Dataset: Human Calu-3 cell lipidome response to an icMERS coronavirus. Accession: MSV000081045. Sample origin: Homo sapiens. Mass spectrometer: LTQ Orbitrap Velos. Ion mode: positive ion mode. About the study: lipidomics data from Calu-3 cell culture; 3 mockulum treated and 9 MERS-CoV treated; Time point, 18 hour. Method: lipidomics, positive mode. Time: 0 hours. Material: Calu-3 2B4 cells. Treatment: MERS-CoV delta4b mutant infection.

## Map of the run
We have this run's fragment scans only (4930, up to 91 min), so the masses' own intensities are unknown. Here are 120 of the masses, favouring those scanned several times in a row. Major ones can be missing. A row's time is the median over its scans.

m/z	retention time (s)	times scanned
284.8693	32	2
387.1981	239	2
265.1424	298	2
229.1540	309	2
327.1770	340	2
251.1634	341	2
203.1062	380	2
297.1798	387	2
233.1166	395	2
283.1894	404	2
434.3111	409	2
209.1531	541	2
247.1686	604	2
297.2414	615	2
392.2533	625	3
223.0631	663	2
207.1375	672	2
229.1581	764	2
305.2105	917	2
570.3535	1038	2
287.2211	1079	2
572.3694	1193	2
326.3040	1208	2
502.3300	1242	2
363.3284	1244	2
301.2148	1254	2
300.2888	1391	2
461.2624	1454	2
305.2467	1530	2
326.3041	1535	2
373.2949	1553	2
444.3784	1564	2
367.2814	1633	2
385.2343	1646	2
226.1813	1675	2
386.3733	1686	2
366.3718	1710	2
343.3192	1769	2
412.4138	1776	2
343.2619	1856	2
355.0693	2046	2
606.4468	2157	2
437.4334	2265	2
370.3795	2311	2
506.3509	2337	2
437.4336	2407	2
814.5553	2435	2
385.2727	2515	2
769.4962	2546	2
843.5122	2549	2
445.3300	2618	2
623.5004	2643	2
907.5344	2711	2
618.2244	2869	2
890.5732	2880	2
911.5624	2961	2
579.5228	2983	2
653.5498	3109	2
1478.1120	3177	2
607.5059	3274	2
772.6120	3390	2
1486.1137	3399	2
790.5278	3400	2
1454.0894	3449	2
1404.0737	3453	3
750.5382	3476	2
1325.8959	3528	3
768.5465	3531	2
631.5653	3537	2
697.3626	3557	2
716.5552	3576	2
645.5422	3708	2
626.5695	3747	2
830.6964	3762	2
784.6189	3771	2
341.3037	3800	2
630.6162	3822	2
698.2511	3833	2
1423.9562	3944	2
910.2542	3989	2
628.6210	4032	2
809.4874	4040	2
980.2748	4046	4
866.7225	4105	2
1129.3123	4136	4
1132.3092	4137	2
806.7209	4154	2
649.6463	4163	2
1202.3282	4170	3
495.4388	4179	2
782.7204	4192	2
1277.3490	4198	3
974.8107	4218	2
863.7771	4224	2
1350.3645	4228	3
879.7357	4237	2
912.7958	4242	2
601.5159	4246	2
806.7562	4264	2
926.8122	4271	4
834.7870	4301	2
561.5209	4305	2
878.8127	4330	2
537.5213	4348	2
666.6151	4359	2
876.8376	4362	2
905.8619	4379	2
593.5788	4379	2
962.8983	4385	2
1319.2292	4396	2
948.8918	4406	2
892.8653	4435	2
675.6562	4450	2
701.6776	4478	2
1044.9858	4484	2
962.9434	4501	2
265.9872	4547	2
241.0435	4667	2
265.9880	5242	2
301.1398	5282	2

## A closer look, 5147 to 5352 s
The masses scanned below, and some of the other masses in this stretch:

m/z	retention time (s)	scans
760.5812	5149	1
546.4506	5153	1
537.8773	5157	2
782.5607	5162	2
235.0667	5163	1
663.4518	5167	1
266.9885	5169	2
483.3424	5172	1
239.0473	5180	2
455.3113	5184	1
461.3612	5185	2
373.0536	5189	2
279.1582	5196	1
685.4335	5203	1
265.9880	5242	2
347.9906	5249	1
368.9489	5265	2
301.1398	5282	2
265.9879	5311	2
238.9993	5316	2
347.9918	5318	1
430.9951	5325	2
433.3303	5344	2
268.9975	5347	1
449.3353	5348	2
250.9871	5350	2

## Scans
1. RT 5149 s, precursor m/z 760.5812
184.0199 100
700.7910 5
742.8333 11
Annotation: Composition C42H83NO8P+; not identified further. A better scan would help confirm this.

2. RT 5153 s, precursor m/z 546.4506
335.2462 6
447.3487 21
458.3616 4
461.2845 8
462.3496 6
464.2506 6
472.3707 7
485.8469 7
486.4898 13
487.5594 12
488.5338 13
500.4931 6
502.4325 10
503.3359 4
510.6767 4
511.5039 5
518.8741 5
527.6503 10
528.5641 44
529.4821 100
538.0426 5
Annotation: Tentative composition C34H60NO4+. A better scan would help confirm this. Some main peaks are unassigned, so the spectrum may be mixed.

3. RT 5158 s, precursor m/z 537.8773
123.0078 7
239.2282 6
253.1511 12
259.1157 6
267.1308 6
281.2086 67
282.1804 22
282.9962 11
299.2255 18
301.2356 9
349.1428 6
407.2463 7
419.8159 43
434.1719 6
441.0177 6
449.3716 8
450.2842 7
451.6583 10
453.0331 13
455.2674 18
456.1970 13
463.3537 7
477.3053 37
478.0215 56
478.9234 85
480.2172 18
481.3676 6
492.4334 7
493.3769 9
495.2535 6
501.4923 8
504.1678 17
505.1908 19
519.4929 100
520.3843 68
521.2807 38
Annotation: Likely inorganic or metal-containing ion. A better scan would help confirm this.

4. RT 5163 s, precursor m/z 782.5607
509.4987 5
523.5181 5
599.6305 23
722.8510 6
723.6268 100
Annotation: Composition C42H82NNaO8P+; not identified further. A better scan would help confirm this. Some main peaks are unassigned, so the spectrum may be mixed.

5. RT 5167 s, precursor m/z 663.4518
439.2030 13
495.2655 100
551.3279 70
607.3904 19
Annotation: [M+H]+ of C42H63O4P; best candidate, uncertain: Tris(2,4-di-tert-butylphenyl)phosphate, CC(C)(C)c1ccc(OP(=O)(Oc2ccc(C(C)(C)C)cc2C(C)(C)C)Oc2ccc(C(C)(C)C)cc2C(C)(C)C)c(C(C)(C)C)c1.
Assigned peaks:
- 439.2030: C26H32O4P+
- 495.2655: C30H40O4P+
- 551.3279: C34H48O4P+
- 607.3904: C38H56O4P+ loss of C4H8
Ranked candidates for C42H63O4P [M+H]+:
- 0.54 Tris(2,4-di-tert-butylphenyl)phosphate, CC(C)(C)c1ccc(OP(=O)(Oc2ccc(C(C)(C)C)cc2C(C)(C)C)Oc2ccc(C(C)(C)C)cc2C(C)(C)C)c(C(C)(C)C)c1
- 0.04 tris(3,5-ditert-butylphenyl) phosphate, CC(C)(C)c1cc(OP(=O)(Oc2cc(C(C)(C)C)cc(C(C)(C)C)c2)Oc2cc(C(C)(C)C)cc(C(C)(C)C)c2)cc(C(C)(C)C)c1
- 0.42 something else

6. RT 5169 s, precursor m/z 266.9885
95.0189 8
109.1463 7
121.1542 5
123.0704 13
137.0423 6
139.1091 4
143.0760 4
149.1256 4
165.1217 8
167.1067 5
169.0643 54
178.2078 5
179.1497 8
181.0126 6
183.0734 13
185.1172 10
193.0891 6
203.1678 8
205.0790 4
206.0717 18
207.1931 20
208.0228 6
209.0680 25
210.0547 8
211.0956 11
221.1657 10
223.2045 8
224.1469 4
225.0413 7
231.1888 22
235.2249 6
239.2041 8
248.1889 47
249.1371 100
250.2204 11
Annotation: Likely inorganic or metal-containing ion. A better scan would help confirm this.

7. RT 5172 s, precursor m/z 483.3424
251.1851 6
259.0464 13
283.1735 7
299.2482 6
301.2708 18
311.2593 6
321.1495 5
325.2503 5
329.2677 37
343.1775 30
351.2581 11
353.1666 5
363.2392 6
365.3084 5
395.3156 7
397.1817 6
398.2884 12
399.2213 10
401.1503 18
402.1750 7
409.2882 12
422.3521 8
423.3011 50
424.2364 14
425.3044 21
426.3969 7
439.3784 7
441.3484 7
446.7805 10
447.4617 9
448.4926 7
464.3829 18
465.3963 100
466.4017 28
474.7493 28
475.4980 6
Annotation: Tentative composition C29H48NaO4+. This ion alone may not settle the call.

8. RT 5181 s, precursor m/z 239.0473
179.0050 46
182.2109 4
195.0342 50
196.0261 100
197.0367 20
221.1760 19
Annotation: Likely inorganic or metal-containing ion. A better scan would help confirm this.

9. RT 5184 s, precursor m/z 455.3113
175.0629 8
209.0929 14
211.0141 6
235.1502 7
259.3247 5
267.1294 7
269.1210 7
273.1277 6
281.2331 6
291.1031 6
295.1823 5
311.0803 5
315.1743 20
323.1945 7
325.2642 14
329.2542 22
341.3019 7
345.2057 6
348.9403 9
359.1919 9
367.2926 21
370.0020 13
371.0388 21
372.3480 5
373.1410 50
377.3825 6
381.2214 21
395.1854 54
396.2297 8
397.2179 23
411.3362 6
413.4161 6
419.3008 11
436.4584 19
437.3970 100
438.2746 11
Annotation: Tentative composition C27H44NaO4+. This ion alone may not settle the call.

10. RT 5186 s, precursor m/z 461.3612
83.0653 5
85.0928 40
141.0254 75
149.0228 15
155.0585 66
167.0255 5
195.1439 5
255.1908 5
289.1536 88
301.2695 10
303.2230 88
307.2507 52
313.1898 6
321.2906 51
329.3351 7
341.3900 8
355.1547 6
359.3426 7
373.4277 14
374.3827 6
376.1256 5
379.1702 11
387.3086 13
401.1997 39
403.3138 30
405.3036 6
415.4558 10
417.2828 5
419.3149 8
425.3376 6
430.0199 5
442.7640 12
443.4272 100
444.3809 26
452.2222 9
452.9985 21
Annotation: Tentative composition C29H49O4+. A better scan would help confirm this. Some main peaks are unassigned, so the spectrum may be mixed.

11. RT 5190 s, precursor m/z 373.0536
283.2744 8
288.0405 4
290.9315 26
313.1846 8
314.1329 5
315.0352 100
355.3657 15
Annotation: Likely inorganic or metal-containing ion. A better scan would help confirm this.

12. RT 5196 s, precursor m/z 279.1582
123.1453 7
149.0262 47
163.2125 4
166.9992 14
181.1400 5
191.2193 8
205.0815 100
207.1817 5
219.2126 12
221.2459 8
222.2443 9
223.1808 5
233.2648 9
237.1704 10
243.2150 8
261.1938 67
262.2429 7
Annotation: Tentative composition C16H23O4+. Some main peaks are unassigned, so the spectrum may be mixed.

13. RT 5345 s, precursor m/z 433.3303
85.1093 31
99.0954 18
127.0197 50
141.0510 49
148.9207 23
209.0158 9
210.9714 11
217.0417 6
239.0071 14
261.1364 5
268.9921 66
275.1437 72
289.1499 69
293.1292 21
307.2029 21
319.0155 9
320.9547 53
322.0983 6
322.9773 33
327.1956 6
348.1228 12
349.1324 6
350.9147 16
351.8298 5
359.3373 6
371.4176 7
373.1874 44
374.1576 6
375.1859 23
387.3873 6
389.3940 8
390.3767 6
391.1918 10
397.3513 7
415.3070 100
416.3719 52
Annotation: Tentative composition C27H45O4+. A better scan would help confirm this. Some main peaks are unassigned, so the spectrum may be mixed.

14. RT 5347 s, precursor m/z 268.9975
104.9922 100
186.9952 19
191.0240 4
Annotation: Probably not a sample metabolite as such: salt cluster ion, C6H9O6Na4+.

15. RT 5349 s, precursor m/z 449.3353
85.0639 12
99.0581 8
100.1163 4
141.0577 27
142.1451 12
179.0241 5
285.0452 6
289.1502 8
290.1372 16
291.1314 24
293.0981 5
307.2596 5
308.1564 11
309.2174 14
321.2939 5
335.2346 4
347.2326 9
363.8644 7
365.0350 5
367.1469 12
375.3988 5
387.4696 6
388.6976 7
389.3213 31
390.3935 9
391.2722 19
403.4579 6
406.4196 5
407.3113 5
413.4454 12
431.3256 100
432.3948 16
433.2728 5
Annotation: Tentative composition C26H45N2O4+.
Assigned peaks:
- 85.0639: C5H9O+
- 141.0577: C10H7N+•
- 307.2596: C15H35N2O4+
- 309.2174: C17H29N2O3+
- 347.2326: C20H31N2O3+
- 391.2722: C23H37NO4+•
- 431.3256: C26H43N2O3+ loss of H2O

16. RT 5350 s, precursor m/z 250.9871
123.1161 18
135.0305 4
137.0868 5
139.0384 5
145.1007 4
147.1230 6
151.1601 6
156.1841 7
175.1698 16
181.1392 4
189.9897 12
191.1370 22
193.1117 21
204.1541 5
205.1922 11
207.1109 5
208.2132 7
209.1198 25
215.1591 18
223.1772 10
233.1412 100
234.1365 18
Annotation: Likely inorganic or metal-containing ion. A better scan would help confirm this.

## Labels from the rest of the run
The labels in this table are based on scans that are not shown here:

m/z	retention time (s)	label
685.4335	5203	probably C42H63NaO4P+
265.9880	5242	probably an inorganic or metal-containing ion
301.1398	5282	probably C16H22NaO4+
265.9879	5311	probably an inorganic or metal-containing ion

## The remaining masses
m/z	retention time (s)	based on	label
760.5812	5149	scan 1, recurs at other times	probably C42H83NO8P+ (perhaps background, or a peak's tail)
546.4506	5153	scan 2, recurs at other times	tentatively C34H60NO4+ (the spectrum may be mixed) (perhaps background, or a peak's tail)
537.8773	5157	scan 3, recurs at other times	probably an inorganic or metal-containing ion (perhaps background, or a peak's tail)
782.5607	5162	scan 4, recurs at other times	probably C42H82NNaO8P+ (the spectrum may be mixed) (perhaps background, or a peak's tail)
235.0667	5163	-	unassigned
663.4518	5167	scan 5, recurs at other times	tentatively Tris(2,4-di-tert-butylphenyl)phosphate, C42H63O4P [M+H]+, usually a lab contaminant (perhaps background, or a peak's tail)
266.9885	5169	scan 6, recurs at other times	probably an inorganic or metal-containing ion (perhaps background, or a peak's tail)
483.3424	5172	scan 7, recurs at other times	tentatively C29H48NaO4+ (perhaps background, or a peak's tail)
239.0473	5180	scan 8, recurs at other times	probably an inorganic or metal-containing ion (perhaps background, or a peak's tail)
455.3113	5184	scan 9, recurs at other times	tentatively C27H44NaO4+ (perhaps background, or a peak's tail)
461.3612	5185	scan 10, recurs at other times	tentatively C29H49O4+ (the spectrum may be mixed) (perhaps background, or a peak's tail)
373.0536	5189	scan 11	probably an inorganic or metal-containing ion
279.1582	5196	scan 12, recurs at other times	tentatively C16H23O4+ (the spectrum may be mixed) (perhaps background, or a peak's tail)
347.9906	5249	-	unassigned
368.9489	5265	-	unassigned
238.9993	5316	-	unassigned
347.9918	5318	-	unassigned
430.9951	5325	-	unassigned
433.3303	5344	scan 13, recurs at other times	tentatively C27H45O4+ (the spectrum may be mixed) (perhaps background, or a peak's tail)
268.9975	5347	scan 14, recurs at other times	probably a salt cluster ion (perhaps background, or a peak's tail)
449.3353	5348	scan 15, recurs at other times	tentatively C26H45N2O4+ (perhaps background, or a peak's tail)
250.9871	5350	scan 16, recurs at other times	probably an inorganic or metal-containing ion (perhaps background, or a peak's tail)